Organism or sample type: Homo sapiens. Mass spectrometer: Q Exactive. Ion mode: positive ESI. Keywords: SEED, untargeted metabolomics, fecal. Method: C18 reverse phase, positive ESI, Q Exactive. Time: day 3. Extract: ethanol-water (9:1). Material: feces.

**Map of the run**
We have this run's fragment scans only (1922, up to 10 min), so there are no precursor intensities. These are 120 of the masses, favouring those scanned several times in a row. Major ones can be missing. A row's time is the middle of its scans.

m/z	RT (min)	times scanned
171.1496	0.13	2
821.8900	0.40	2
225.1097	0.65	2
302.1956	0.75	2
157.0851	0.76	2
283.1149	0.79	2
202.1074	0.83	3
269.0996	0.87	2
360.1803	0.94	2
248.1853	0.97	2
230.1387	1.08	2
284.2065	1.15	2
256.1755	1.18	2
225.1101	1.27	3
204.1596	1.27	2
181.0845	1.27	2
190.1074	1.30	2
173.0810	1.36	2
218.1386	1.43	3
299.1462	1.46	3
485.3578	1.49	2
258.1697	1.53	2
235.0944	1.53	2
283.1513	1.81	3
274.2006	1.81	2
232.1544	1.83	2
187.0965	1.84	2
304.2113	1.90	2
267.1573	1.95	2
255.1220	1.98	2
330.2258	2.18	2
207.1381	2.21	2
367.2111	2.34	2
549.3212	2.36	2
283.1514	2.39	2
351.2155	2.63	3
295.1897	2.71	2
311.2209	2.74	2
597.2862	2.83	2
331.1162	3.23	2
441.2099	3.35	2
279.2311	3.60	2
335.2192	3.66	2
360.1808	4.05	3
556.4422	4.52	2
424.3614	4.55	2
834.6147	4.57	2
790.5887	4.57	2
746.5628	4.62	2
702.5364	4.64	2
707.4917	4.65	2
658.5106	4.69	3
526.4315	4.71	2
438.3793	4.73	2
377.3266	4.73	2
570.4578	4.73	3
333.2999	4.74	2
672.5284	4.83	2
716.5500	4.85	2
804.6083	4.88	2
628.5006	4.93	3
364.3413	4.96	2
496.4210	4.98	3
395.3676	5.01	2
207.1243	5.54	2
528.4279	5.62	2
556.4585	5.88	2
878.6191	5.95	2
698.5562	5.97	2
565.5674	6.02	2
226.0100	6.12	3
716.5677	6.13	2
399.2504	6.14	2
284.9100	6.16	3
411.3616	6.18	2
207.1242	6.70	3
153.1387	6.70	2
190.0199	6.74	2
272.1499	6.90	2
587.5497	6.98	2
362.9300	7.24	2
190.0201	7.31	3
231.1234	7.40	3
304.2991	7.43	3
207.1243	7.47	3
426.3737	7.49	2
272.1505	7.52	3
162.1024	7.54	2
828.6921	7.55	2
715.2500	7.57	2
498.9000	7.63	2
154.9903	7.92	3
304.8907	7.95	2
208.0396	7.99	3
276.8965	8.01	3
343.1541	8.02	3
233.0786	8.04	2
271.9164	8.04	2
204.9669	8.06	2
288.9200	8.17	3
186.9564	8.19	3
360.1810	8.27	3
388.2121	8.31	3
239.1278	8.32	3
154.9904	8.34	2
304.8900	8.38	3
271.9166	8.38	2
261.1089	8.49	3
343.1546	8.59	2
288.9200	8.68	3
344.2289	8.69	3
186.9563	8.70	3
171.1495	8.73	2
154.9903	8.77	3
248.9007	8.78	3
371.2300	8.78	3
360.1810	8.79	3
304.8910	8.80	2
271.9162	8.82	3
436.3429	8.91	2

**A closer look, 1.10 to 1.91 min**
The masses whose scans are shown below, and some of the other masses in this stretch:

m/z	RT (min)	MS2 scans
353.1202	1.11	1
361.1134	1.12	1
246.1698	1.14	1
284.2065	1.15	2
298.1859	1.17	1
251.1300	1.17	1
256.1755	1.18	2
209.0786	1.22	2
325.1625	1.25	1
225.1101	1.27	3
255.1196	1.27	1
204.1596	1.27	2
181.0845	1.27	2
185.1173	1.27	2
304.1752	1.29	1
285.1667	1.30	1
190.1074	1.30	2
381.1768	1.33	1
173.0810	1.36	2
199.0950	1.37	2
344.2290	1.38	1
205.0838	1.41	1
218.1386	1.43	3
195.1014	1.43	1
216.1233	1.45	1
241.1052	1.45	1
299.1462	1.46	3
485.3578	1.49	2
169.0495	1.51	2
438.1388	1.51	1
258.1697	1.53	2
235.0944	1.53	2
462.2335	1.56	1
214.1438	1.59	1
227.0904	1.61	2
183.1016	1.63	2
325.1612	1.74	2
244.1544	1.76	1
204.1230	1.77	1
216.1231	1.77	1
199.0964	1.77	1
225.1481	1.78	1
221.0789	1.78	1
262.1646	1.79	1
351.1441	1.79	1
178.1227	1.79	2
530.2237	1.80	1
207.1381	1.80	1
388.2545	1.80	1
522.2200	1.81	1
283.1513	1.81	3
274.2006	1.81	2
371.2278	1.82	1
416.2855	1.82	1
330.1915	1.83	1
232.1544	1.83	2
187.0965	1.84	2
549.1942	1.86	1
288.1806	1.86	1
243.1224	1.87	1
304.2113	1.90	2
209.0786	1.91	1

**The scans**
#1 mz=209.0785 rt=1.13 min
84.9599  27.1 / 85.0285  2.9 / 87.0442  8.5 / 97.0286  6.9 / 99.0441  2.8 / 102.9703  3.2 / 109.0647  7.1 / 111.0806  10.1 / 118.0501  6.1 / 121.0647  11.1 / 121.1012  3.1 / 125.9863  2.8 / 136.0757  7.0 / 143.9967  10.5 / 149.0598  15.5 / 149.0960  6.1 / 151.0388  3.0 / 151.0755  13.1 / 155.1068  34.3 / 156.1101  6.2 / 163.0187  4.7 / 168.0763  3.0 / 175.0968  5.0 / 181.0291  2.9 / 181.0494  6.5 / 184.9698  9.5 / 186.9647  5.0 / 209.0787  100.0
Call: Ion formula probably C9H14NaO4+.

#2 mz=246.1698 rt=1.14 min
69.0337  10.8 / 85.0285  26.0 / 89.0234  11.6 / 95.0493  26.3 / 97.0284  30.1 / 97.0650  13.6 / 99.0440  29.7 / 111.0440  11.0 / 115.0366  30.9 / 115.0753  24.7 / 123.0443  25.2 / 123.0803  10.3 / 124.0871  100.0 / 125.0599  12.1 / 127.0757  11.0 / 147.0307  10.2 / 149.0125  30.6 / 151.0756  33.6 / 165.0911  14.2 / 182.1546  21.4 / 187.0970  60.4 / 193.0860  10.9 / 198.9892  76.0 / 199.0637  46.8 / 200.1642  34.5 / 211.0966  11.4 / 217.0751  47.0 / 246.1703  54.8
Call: Ion formula probably C12H24NO4+.
Peak assignments:
- 69.0337 C4H5O+
- 85.0285 C4H5O2+
- 89.0234 C3H5O3+
- 95.0493 C6H7O+
- 97.0284 C5H5O2+
- 97.0650 C6H9O+
- 99.0440 C5H7O2+
- 111.0440 C6H7O2+
- 115.0753 C6H11O2+
- 123.0443 C7H7O2+
- 123.0803 C8H11O+
- 125.0599 C7H9O2+
- 127.0757 C7H11O2+
- 151.0756 C9H11O2+
- 165.0911 C10H13O2+
- 182.1546 C11H20NO+
- 187.0970 C9H15O4+
- 200.1642 C11H22NO2+
- 246.1703 precursor

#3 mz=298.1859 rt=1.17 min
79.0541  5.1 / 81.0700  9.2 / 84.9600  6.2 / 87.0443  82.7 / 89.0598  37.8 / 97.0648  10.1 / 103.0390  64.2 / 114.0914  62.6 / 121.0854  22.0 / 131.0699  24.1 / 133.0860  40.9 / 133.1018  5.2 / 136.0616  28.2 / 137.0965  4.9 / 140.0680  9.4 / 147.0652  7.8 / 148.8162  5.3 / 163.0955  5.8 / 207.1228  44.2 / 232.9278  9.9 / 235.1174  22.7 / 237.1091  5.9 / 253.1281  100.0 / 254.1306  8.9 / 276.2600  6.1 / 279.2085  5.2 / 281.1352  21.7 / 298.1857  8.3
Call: The ion is C12H28NO7+. A better scan would help confirm this.
Peak assignments:
- 79.0541 C6H7+
- 81.0700 C6H9+
- 87.0443 C4H7O2+
- 89.0598 C4H9O2+
- 97.0648 C6H9O+
- 103.0390 C4H7O3+
- 121.0854 C5H13O3+
- 131.0699 C6H11O3+
- 133.0860 C6H13O3+
- 133.1018 C10H13+
- 137.0965 C9H13O+
- 147.0652 C6H11O4+
- 207.1228 C9H19O5+
- 235.1174 C10H19O6+
- 253.1281 C10H21O7+
- 298.1857 precursor

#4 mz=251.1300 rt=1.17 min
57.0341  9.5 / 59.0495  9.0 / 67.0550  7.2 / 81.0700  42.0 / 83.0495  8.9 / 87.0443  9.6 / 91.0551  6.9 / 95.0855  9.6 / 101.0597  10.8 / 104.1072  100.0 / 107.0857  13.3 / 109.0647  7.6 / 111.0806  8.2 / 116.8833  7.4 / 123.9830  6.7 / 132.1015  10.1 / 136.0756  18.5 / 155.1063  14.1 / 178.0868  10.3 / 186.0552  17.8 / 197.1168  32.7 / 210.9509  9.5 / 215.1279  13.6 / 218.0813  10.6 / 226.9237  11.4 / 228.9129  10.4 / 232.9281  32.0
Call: Small ions: 107.0857 C8H11+, 95.0855 C7H11+, 91.0551 C7H7+, 87.0443 C4H7O2+, 83.0495 C5H7O+, 81.0700 C6H9+, 67.0550 C5H7+, 59.0495 C3H7O+, 57.0341 C3H5O+. No formula scored well. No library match.

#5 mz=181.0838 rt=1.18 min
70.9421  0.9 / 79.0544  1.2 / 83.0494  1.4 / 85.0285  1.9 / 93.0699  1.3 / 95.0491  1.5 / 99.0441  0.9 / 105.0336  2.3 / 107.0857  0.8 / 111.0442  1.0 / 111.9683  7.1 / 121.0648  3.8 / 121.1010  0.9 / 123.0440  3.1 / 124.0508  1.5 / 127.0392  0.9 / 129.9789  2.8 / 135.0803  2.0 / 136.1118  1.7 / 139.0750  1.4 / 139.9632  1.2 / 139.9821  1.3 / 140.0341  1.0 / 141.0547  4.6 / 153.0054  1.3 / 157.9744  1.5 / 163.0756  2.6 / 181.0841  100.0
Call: Ion formula probably C8H14NaO3+. A better scan would help confirm this.

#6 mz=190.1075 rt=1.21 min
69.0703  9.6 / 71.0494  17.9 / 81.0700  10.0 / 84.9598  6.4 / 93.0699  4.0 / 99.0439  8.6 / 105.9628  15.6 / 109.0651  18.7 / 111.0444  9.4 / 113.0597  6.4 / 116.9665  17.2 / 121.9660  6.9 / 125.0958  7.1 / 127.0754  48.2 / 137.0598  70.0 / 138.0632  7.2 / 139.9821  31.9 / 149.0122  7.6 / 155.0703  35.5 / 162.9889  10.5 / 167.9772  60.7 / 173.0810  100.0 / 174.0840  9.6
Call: C8H16NO4+; most likely C8H12O4 as [M+NH4]+. No structure assigned.
Peak assignments:
- 69.0703 C5H9+
- 71.0494 C4H7O+
- 81.0700 C6H9+
- 93.0699 C7H9+
- 99.0439 C5H7O2+
- 109.0651 C7H9O+
- 111.0444 C6H7O2+
- 113.0597 C6H9O2+
- 127.0754 C7H11O2+
- 137.0598 C8H9O2+
- 155.0703 C8H11O3+
- 173.0810 C8H13O4+

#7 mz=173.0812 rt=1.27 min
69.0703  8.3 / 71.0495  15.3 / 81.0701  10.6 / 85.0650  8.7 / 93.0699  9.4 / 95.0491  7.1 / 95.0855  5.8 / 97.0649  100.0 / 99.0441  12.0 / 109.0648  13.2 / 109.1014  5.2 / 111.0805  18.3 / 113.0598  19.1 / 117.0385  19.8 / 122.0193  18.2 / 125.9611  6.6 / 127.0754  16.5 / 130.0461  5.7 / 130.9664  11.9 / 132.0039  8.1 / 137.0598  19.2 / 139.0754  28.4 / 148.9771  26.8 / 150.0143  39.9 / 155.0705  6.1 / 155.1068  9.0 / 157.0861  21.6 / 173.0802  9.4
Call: Elutes with scan 6, and together they fit one molecule, C8H12O4, as [M+NH4]+ there and [M+H]+ here. That would make the ion C8H13O4+.
Peak assignments:
- 69.0703 C5H9+
- 71.0495 C4H7O+
- 81.0701 C6H9+
- 85.0650 C5H9O+
- 93.0699 C7H9+
- 95.0491 C6H7O+
- 95.0855 C7H11+
- 97.0649 C6H9O+
- 99.0441 C5H7O2+
- 109.0648 C7H9O+
- 111.0805 C7H11O+
- 113.0598 C6H9O2+
- 127.0754 C7H11O2+
- 137.0598 C8H9O2+
- 155.0705 C8H11O3+
- 173.0802 precursor

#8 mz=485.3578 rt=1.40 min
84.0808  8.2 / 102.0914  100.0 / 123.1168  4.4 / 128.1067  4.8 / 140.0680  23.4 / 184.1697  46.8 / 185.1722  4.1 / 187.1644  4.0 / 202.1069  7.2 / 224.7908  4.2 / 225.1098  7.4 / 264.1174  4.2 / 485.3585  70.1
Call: C26H49N2O6+; most likely C26H48N2O6 as [M+H]+. No structure assigned.
Possible structures for C26H48N2O6 [M+H]+ (probability):
- CC1(C)CC(OC(=O)CCC(=O)OC2CC(C)(C)N(CCO)C(C)(C)C2)CC(C)(C)N1CCO: 0.49
- CCON1C(C)(C)CC(OC(=O)CCC(=O)OC2CC(C)(C)N(OCC)C(C)(C)C2)CC1(C)C: 0.05
- none of these: 0.46
Peak assignments:
- 84.0808 C5H10N+
- 102.0914 C5H12NO+
- 123.1168 C9H15+
- 128.1067 C7H14NO+
- 184.1697 C11H22NO+
- 202.1069 C9H16NO4+
- 485.3585 precursor

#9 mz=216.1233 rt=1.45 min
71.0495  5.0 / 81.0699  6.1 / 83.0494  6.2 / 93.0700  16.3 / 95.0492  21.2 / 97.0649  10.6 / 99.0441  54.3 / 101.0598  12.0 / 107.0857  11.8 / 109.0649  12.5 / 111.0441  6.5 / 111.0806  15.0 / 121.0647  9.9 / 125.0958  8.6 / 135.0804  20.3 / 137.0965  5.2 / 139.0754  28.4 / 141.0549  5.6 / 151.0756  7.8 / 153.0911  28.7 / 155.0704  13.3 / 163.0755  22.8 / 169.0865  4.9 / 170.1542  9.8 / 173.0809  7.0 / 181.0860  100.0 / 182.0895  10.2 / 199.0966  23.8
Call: The ion is C10H18NO4+.
Peak assignments:
- 71.0495 C4H7O+
- 81.0699 C6H9+
- 83.0494 C5H7O+
- 93.0700 C7H9+
- 95.0492 C6H7O+
- 97.0649 C6H9O+
- 99.0441 C5H7O2+
- 101.0598 C5H9O2+
- 107.0857 C8H11+
- 109.0649 C7H9O+
- 111.0441 C6H7O2+
- 111.0806 C7H11O+
- 121.0647 C8H9O+
- 125.0958 C8H13O+
- 135.0804 C9H11O+
- 137.0965 C9H13O+
- 139.0754 C8H11O2+
- 141.0549 C7H9O3+
- 151.0756 C9H11O2+
- 153.0911 C9H13O2+
- 155.0704 C8H11O3+
- 163.0755 C10H11O2+
- 169.0865 C9H13O3+
- 173.0809 C8H13O4+
- 181.0860 C10H13O3+
- 199.0966 C10H15O4+

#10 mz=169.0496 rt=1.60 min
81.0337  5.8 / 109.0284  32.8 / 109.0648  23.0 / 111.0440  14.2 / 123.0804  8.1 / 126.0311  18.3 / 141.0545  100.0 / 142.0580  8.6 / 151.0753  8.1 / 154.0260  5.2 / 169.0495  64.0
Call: C8H9O4+; most likely C8H8O4 as [M+H]+. No structure assigned.
Peak assignments:
- 81.0337 C5H5O+
- 109.0284 C6H5O2+
- 111.0440 C6H7O2+
- 126.0311 C6H6O3+•
- 141.0545 C7H9O3+
- 169.0495 precursor

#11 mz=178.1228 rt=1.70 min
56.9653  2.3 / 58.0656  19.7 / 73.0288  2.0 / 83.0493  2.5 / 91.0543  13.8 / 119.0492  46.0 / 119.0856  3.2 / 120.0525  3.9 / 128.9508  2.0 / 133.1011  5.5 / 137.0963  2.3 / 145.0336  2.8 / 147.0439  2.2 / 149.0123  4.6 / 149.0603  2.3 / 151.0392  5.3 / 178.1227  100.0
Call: The ion is C11H16NO+.
Possible structures for C11H16NO [M]+ (probability):
- (3-formylphenyl)methyl-trimethylazanium, C[N+](C)(C)Cc1cccc(C=O)c1: 0.08
- (2-formylphenyl)methyl-trimethylazanium, C[N+](C)(C)Cc1ccccc1C=O: 0.05
- none of these: 0.87
Peak assignments:
- 58.0656 C3H8N+
- 83.0493 C5H7O+
- 91.0543 C7H7+
- 119.0492 C8H7O+
- 119.0856 C9H11+
- 133.1011 C10H13+
- 137.0963 C9H13O+
- 178.1227 precursor

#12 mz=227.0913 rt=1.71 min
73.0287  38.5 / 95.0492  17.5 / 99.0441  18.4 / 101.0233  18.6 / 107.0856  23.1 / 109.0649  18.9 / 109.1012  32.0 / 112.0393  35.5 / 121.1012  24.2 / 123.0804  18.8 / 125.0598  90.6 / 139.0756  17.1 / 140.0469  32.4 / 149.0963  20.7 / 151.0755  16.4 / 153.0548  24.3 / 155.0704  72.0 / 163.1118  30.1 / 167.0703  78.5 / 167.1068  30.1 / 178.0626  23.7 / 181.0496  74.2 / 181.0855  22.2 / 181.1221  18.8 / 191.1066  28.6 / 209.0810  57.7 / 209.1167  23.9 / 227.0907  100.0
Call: C11H15O5+; most likely C11H14O5 as [M+H]+. No structure assigned.
Possible structures for C11H14O5 [M+H]+ (probability):
- 3-hydroxy-1-(2-hydroxy-4,5-dimethoxyphenyl)propan-1-one, COc1cc(O)c(C(=O)CCO)cc1OC: 0.10
- none of these: 0.90
Peak assignments:
- 73.0287 C3H5O2+
- 95.0492 C6H7O+
- 99.0441 C5H7O2+
- 101.0233 C4H5O3+
- 107.0856 C8H11+
- 109.0649 C7H9O+
- 109.1012 C8H13+
- 121.1012 C9H13+
- 123.0804 C8H11O+
- 125.0598 C7H9O2+
- 139.0756 C8H11O2+
- 140.0469 C7H8O3+•
- 149.0963 C10H13O+
- 151.0755 C9H11O2+
- 153.0548 C8H9O3+
- 155.0704 C8H11O3+
- 167.0703 C9H11O3+
- 178.0626 C10H10O3+•
- 181.0496 C9H9O4+
- 181.0855 C10H13O3+
- 209.0810 C11H13O4+
- 227.0907 precursor

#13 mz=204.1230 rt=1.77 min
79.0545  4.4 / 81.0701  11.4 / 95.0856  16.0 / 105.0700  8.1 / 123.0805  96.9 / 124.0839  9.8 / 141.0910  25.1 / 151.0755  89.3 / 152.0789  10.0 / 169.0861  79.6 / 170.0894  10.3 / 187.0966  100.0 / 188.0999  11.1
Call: The ion is C9H18NO4+.
Peak assignments:
- 79.0545 C6H7+
- 81.0701 C6H9+
- 95.0856 C7H11+
- 105.0700 C8H9+
- 123.0805 C8H11O+
- 141.0910 C8H13O2+
- 151.0755 C9H11O2+
- 169.0861 C9H13O3+
- 187.0966 C9H15O4+

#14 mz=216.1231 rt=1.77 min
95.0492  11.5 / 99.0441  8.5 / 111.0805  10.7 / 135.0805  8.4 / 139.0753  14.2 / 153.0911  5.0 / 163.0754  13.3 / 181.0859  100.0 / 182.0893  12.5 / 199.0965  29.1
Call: C10H18NO4+; most likely C10H14O4 as [M+NH4]+. No structure assigned.
Possible structures for C10H14O4 [M+NH4]+ (probability):
- 1-(2-methyl-5-oxooxolan-2-yl)pentane-1,4-dione, CC(=O)CCC(=O)C1(C)CCC(=O)O1: 0.15
- 5-methyl-5-[(5-oxooxolan-2-yl)methyl]oxolan-2-one, CC1(CC2CCC(=O)O2)CCC(=O)O1: 0.03
- none of these: 0.82
Peak assignments:
- 95.0492 C6H7O+
- 99.0441 C5H7O2+
- 111.0805 C7H11O+
- 135.0805 C9H11O+
- 139.0753 C8H11O2+
- 153.0911 C9H13O2+
- 163.0754 C10H11O2+
- 181.0859 C10H13O3+
- 199.0965 C10H15O4+

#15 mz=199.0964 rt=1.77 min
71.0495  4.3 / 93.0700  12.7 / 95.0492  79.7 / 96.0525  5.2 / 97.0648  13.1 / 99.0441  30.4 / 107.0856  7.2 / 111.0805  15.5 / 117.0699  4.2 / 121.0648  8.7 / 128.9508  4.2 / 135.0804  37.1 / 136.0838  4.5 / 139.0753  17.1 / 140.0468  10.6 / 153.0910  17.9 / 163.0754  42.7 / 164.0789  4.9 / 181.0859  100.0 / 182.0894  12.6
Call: Comes out with scan 14, and the two masses fit one molecule, C10H14O4, as [M+NH4]+ there and [M+H]+ here. So this ion is probably C10H15O4+.
Peak assignments:
- 71.0495 C4H7O+
- 93.0700 C7H9+
- 95.0492 C6H7O+
- 97.0648 C6H9O+
- 99.0441 C5H7O2+
- 107.0856 C8H11+
- 111.0805 C7H11O+
- 117.0699 C9H9+
- 121.0648 C8H9O+
- 135.0804 C9H11O+
- 139.0753 C8H11O2+
- 140.0468 C7H8O3+•
- 153.0910 C9H13O2+
- 163.0754 C10H11O2+
- 181.0859 C10H13O3+

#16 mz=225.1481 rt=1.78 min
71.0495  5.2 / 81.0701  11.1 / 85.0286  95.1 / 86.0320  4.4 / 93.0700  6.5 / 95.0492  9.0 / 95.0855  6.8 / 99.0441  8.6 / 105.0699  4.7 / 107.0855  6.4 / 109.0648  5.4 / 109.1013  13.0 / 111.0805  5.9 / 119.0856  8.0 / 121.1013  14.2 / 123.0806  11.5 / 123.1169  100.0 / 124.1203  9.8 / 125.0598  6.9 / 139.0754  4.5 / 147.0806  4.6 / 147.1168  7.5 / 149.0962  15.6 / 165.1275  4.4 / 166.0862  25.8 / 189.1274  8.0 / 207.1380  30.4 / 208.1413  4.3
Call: The ion is C13H21O3+.
Peak assignments:
- 71.0495 C4H7O+
- 81.0701 C6H9+
- 85.0286 C4H5O2+
- 93.0700 C7H9+
- 95.0492 C6H7O+
- 95.0855 C7H11+
- 99.0441 C5H7O2+
- 105.0699 C8H9+
- 107.0855 C8H11+
- 109.0648 C7H9O+
- 109.1013 C8H13+
- 111.0805 C7H11O+
- 119.0856 C9H11+
- 121.1013 C9H13+
- 123.0806 C8H11O+
- 123.1169 C9H15+
- 125.0598 C7H9O2+
- 139.0754 C8H11O2+
- 147.0806 C10H11O+
- 147.1168 C11H15+
- 149.0962 C10H13O+
- 165.1275 C11H17O+
- 189.1274 C13H17O+
- 207.1380 C13H19O2+

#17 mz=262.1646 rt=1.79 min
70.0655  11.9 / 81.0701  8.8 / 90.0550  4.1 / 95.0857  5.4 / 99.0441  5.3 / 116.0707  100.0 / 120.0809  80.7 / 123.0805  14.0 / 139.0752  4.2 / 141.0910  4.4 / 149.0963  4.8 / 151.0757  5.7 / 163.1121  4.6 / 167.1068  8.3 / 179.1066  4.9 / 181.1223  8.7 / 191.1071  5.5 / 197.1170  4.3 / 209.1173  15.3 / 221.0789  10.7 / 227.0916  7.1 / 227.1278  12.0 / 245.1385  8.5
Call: The ion is C12H24NO5+.
Peak assignments:
- 81.0701 C6H9+
- 95.0857 C7H11+
- 99.0441 C5H7O2+
- 123.0805 C8H11O+
- 139.0752 C8H11O2+
- 141.0910 C8H13O2+
- 149.0963 C10H13O+
- 151.0757 C9H11O2+
- 163.1121 C11H15O+
- 167.1068 C10H15O2+
- 179.1066 C11H15O2+
- 181.1223 C11H17O2+
- 191.1071 C12H15O2+
- 197.1170 C11H17O3+
- 209.1173 C12H17O3+
- 227.1278 C12H19O4+
- 245.1385 C12H21O5+

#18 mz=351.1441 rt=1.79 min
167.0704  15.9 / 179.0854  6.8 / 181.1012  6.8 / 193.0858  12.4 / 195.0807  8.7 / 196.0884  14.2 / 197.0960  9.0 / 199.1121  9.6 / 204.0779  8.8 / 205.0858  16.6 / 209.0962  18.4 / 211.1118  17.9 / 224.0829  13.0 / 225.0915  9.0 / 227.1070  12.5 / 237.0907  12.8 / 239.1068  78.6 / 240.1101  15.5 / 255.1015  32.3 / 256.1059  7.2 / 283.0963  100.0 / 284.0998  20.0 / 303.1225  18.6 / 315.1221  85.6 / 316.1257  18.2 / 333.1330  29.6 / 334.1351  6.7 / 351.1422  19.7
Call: The ion is best explained as C18H23O7+.
Peak assignments:
- 167.0704 C9H11O3+
- 179.0854 C14H11+
- 181.1012 C14H13+
- 193.0858 C11H13O3+
- 196.0884 C14H12O+•
- 197.0960 C14H13O+
- 199.1121 C14H15O+
- 205.0858 C12H13O3+
- 209.0962 C15H13O+
- 211.1118 C15H15O+
- 224.0829 C15H12O2+•
- 225.0915 C15H13O2+
- 227.1070 C15H15O2+
- 237.0907 C16H13O2+
- 239.1068 C16H15O2+
- 255.1015 C16H15O3+
- 283.0963 C17H15O4+
- 303.1225 C17H19O5+
- 315.1221 C18H19O5+
- 333.1330 C18H21O6+
- 351.1422 precursor

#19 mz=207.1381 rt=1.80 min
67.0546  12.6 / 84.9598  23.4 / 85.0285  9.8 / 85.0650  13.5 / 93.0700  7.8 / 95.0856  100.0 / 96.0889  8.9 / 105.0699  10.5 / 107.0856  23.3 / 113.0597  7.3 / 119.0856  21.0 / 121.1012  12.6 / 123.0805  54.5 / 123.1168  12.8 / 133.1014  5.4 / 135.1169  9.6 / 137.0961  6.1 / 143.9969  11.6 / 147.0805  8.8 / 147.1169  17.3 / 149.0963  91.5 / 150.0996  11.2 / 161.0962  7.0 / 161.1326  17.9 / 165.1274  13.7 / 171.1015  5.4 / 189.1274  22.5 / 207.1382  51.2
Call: The ion is C13H19O2+.
Peak assignments:
- 67.0546 C5H7+
- 85.0285 C4H5O2+
- 85.0650 C5H9O+
- 93.0700 C7H9+
- 95.0856 C7H11+
- 105.0699 C8H9+
- 107.0856 C8H11+
- 113.0597 C6H9O2+
- 119.0856 C9H11+
- 121.1012 C9H13+
- 123.0805 C8H11O+
- 123.1168 C9H15+
- 133.1014 C10H13+
- 135.1169 C10H15+
- 137.0961 C9H13O+
- 147.0805 C10H11O+
- 147.1169 C11H15+
- 149.0963 C10H13O+
- 161.0962 C11H13O+
- 161.1326 C12H17+
- 165.1274 C11H17O+
- 189.1274 C13H17O+
- 207.1382 precursor

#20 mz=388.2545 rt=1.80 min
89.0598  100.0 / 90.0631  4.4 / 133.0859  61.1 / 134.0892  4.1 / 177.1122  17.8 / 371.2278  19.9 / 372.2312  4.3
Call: Best structure, with high confidence: Octaethylene glycol, OCCOCCOCCOCCOCCOCCOCCOCCO (C16H34O9, [M+NH4]+).
Possible structures for C16H34O9 [M+NH4]+ (probability):
- Octaethylene glycol, OCCOCCOCCOCCOCCOCCOCCOCCO: 0.90
- none of these: 0.10
Peak assignments:
- 89.0598 C4H9O2+ from *CCOCCO
- 133.0859 C6H13O3+ from *CCOCCOCCO
- 177.1122 C8H17O4+ from *CCOCCOCCOCCO
- 371.2278 C16H35O9+

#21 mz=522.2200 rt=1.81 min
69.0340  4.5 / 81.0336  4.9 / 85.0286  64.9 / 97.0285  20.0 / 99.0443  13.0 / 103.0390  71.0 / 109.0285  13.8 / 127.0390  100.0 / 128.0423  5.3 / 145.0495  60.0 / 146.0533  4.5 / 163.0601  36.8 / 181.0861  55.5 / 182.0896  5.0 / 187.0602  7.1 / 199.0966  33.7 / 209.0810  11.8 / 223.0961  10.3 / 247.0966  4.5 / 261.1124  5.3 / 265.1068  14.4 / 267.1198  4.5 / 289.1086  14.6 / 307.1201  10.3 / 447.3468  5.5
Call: C22H36NO13+; most likely C22H32O13 as [M+NH4]+. No structure assigned.
Peak assignments:
- 69.0340 C4H5O+
- 81.0336 C5H5O+
- 85.0286 C4H5O2+
- 97.0285 C5H5O2+
- 99.0443 C5H7O2+
- 103.0390 C4H7O3+
- 109.0285 C6H5O2+
- 127.0390 C6H7O3+
- 145.0495 C6H9O4+
- 163.0601 C6H11O5+
- 181.0861 C10H13O3+
- 187.0602 C8H11O5+
- 199.0966 C10H15O4+
- 209.0810 C11H13O4+
- 223.0961 C12H15O4+
- 247.0966 C14H15O4+
- 261.1124 C15H17O4+
- 265.1068 C14H17O5+

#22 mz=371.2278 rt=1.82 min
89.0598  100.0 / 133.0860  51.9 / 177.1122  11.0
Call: Comes out with scan 20, and together they fit one molecule, C16H34O9, as [M+NH4]+ there and [M+H]+ here. Best structure, with high confidence: Octaethylene glycol, OCCOCCOCCOCCOCCOCCOCCOCCO (C16H34O9, [M+H]+). Likely class: Organooxygen compounds.
Possible structures for C16H34O9 [M+H]+ (probability):
- Octaethylene glycol, OCCOCCOCCOCCOCCOCCOCCOCCO: 0.92
- none of these: 0.08
Peak assignments:
- 89.0598 C4H9O2+ from *CCOCCO
- 133.0860 C6H13O3+ from *CCOCCOCCO
- 177.1122 C8H17O4+ from *CCOCCOCCOCCO

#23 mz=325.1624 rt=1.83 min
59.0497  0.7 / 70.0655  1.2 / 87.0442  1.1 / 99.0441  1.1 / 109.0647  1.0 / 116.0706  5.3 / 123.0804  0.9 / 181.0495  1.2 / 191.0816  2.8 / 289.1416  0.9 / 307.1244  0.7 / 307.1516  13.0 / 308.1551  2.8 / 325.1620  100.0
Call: C15H26NaO6+; most likely C15H26O6 as [M+Na]+. No structure assigned.
Peak assignments:
- 59.0497 C3H7O+
- 87.0442 C4H7O2+
- 99.0441 C5H7O2+
- 109.0647 C7H9O+
- 123.0804 C8H11O+
- 307.1516 C15H24NaO5+
- 325.1620 precursor

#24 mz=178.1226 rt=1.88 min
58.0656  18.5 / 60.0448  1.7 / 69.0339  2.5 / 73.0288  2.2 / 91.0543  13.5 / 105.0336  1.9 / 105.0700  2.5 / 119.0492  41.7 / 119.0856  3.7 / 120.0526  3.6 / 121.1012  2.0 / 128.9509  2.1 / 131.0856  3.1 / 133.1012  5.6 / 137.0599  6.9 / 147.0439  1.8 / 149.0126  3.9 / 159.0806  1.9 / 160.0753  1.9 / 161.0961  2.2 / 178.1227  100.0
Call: The ion is C11H16NO+.
Possible structures for C11H16NO [M]+ (probability):
- (2-formylphenyl)methyl-trimethylazanium, C[N+](C)(C)Cc1ccccc1C=O: 0.16
- trimethyl(phenacyl)azanium, C[N+](C)(C)CC(=O)c1ccccc1: 0.09
- (3-formylphenyl)methyl-trimethylazanium, C[N+](C)(C)Cc1cccc(C=O)c1: 0.06
- none of these: 0.69
Peak assignments:
- 58.0656 C3H8N+
- 60.0448 C2H6NO+
- 69.0339 C4H5O+
- 91.0543 C7H7+
- 105.0336 C7H5O+
- 105.0700 C8H9+
- 119.0492 C8H7O+
- 119.0856 C9H11+
- 121.1012 C9H13+
- 131.0856 C10H11+
- 133.1012 C10H13+
- 161.0961 C11H13O+
- 178.1227 precursor

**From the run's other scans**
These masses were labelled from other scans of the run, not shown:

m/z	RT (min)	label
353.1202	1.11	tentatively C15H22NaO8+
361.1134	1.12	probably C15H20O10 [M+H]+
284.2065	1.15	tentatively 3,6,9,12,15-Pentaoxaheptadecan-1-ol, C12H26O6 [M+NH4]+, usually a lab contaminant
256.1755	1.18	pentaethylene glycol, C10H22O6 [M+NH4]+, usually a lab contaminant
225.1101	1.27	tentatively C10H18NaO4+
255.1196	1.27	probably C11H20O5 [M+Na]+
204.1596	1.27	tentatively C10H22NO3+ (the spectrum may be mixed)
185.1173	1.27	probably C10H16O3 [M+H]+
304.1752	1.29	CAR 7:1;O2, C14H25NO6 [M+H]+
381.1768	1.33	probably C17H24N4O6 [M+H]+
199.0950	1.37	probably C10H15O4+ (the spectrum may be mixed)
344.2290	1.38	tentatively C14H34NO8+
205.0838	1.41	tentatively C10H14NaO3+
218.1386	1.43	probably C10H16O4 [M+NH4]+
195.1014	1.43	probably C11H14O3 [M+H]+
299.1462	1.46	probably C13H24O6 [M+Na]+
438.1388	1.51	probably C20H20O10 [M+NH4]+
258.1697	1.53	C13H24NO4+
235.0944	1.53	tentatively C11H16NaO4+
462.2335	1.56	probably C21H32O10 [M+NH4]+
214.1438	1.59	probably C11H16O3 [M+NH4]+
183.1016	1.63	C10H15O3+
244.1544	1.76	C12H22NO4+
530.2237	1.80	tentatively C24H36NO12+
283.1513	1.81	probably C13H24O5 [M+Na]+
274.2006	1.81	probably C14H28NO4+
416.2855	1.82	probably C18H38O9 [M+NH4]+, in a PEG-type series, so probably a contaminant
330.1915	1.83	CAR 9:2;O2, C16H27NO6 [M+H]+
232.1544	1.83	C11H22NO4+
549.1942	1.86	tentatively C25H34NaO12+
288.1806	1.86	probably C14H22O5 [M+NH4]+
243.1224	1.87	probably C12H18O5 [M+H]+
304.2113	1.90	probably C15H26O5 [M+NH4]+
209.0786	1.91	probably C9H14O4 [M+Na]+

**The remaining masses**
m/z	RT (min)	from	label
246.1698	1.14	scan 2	tentatively C12H24NO4+
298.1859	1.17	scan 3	probably C12H28NO7+
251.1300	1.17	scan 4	unlabelled
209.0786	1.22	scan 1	tentatively C9H14NaO4+
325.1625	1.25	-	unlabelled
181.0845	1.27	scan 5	tentatively C8H14NaO3+
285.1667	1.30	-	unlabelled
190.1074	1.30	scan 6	probably C8H12O4 [M+NH4]+
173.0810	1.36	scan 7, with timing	probably [M+H]+ of the molecule that gives 190.1074 (C8H12O4)
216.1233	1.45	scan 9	C10H18NO4+
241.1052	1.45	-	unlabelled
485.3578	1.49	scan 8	probably C26H48N2O6 [M+H]+
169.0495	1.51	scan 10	probably C8H8O4 [M+H]+
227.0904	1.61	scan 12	probably C11H14O5 [M+H]+
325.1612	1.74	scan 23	probably C15H26O6 [M+Na]+
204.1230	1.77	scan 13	C9H18NO4+
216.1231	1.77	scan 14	probably C10H14O4 [M+NH4]+
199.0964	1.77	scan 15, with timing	probably [M+H]+ of the molecule that gives 216.1231 (C10H14O4)
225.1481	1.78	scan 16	C13H21O3+
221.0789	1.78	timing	probably [M+Na]+ of the molecule that gives 216.1231 (C10H14O4)
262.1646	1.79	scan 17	C12H24NO5+
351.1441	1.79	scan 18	C18H23O7+
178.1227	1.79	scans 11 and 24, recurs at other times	C11H16NO+ (perhaps background, or a peak's tail)
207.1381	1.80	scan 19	C13H19O2+
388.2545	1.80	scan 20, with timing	probably [M+NH4]+ of the molecule that gives 371.2278 (Octaethylene glycol), usually a lab contaminant
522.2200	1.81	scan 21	probably C22H32O13 [M+NH4]+
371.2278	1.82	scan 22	Octaethylene glycol, C16H34O9 [M+H]+, usually a lab contaminant
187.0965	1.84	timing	probably [M+H]+ of the molecule that gives 209.0786 (C9H14O4)

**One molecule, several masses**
- At 1.30 min, 2 masses probably come from one molecule, C8H12O4: 190.1074 [M+NH4]+ and 173.0810 [M+H]+.
- At 1.77 min, 3 masses probably come from one molecule, C10H14O4: 216.1231 [M+NH4]+, 199.0964 [M+H]+ and 221.0789 [M+Na]+.
- At 1.82 min, 2 masses probably come from one molecule, Octaethylene glycol (C16H34O9), usually a lab contaminant: 371.2278 [M+H]+ and 388.2545 [M+NH4]+.
- At 1.91 min, 2 masses probably come from one molecule, C9H14O4: 209.0786 [M+Na]+ and 187.0965 [M+H]+.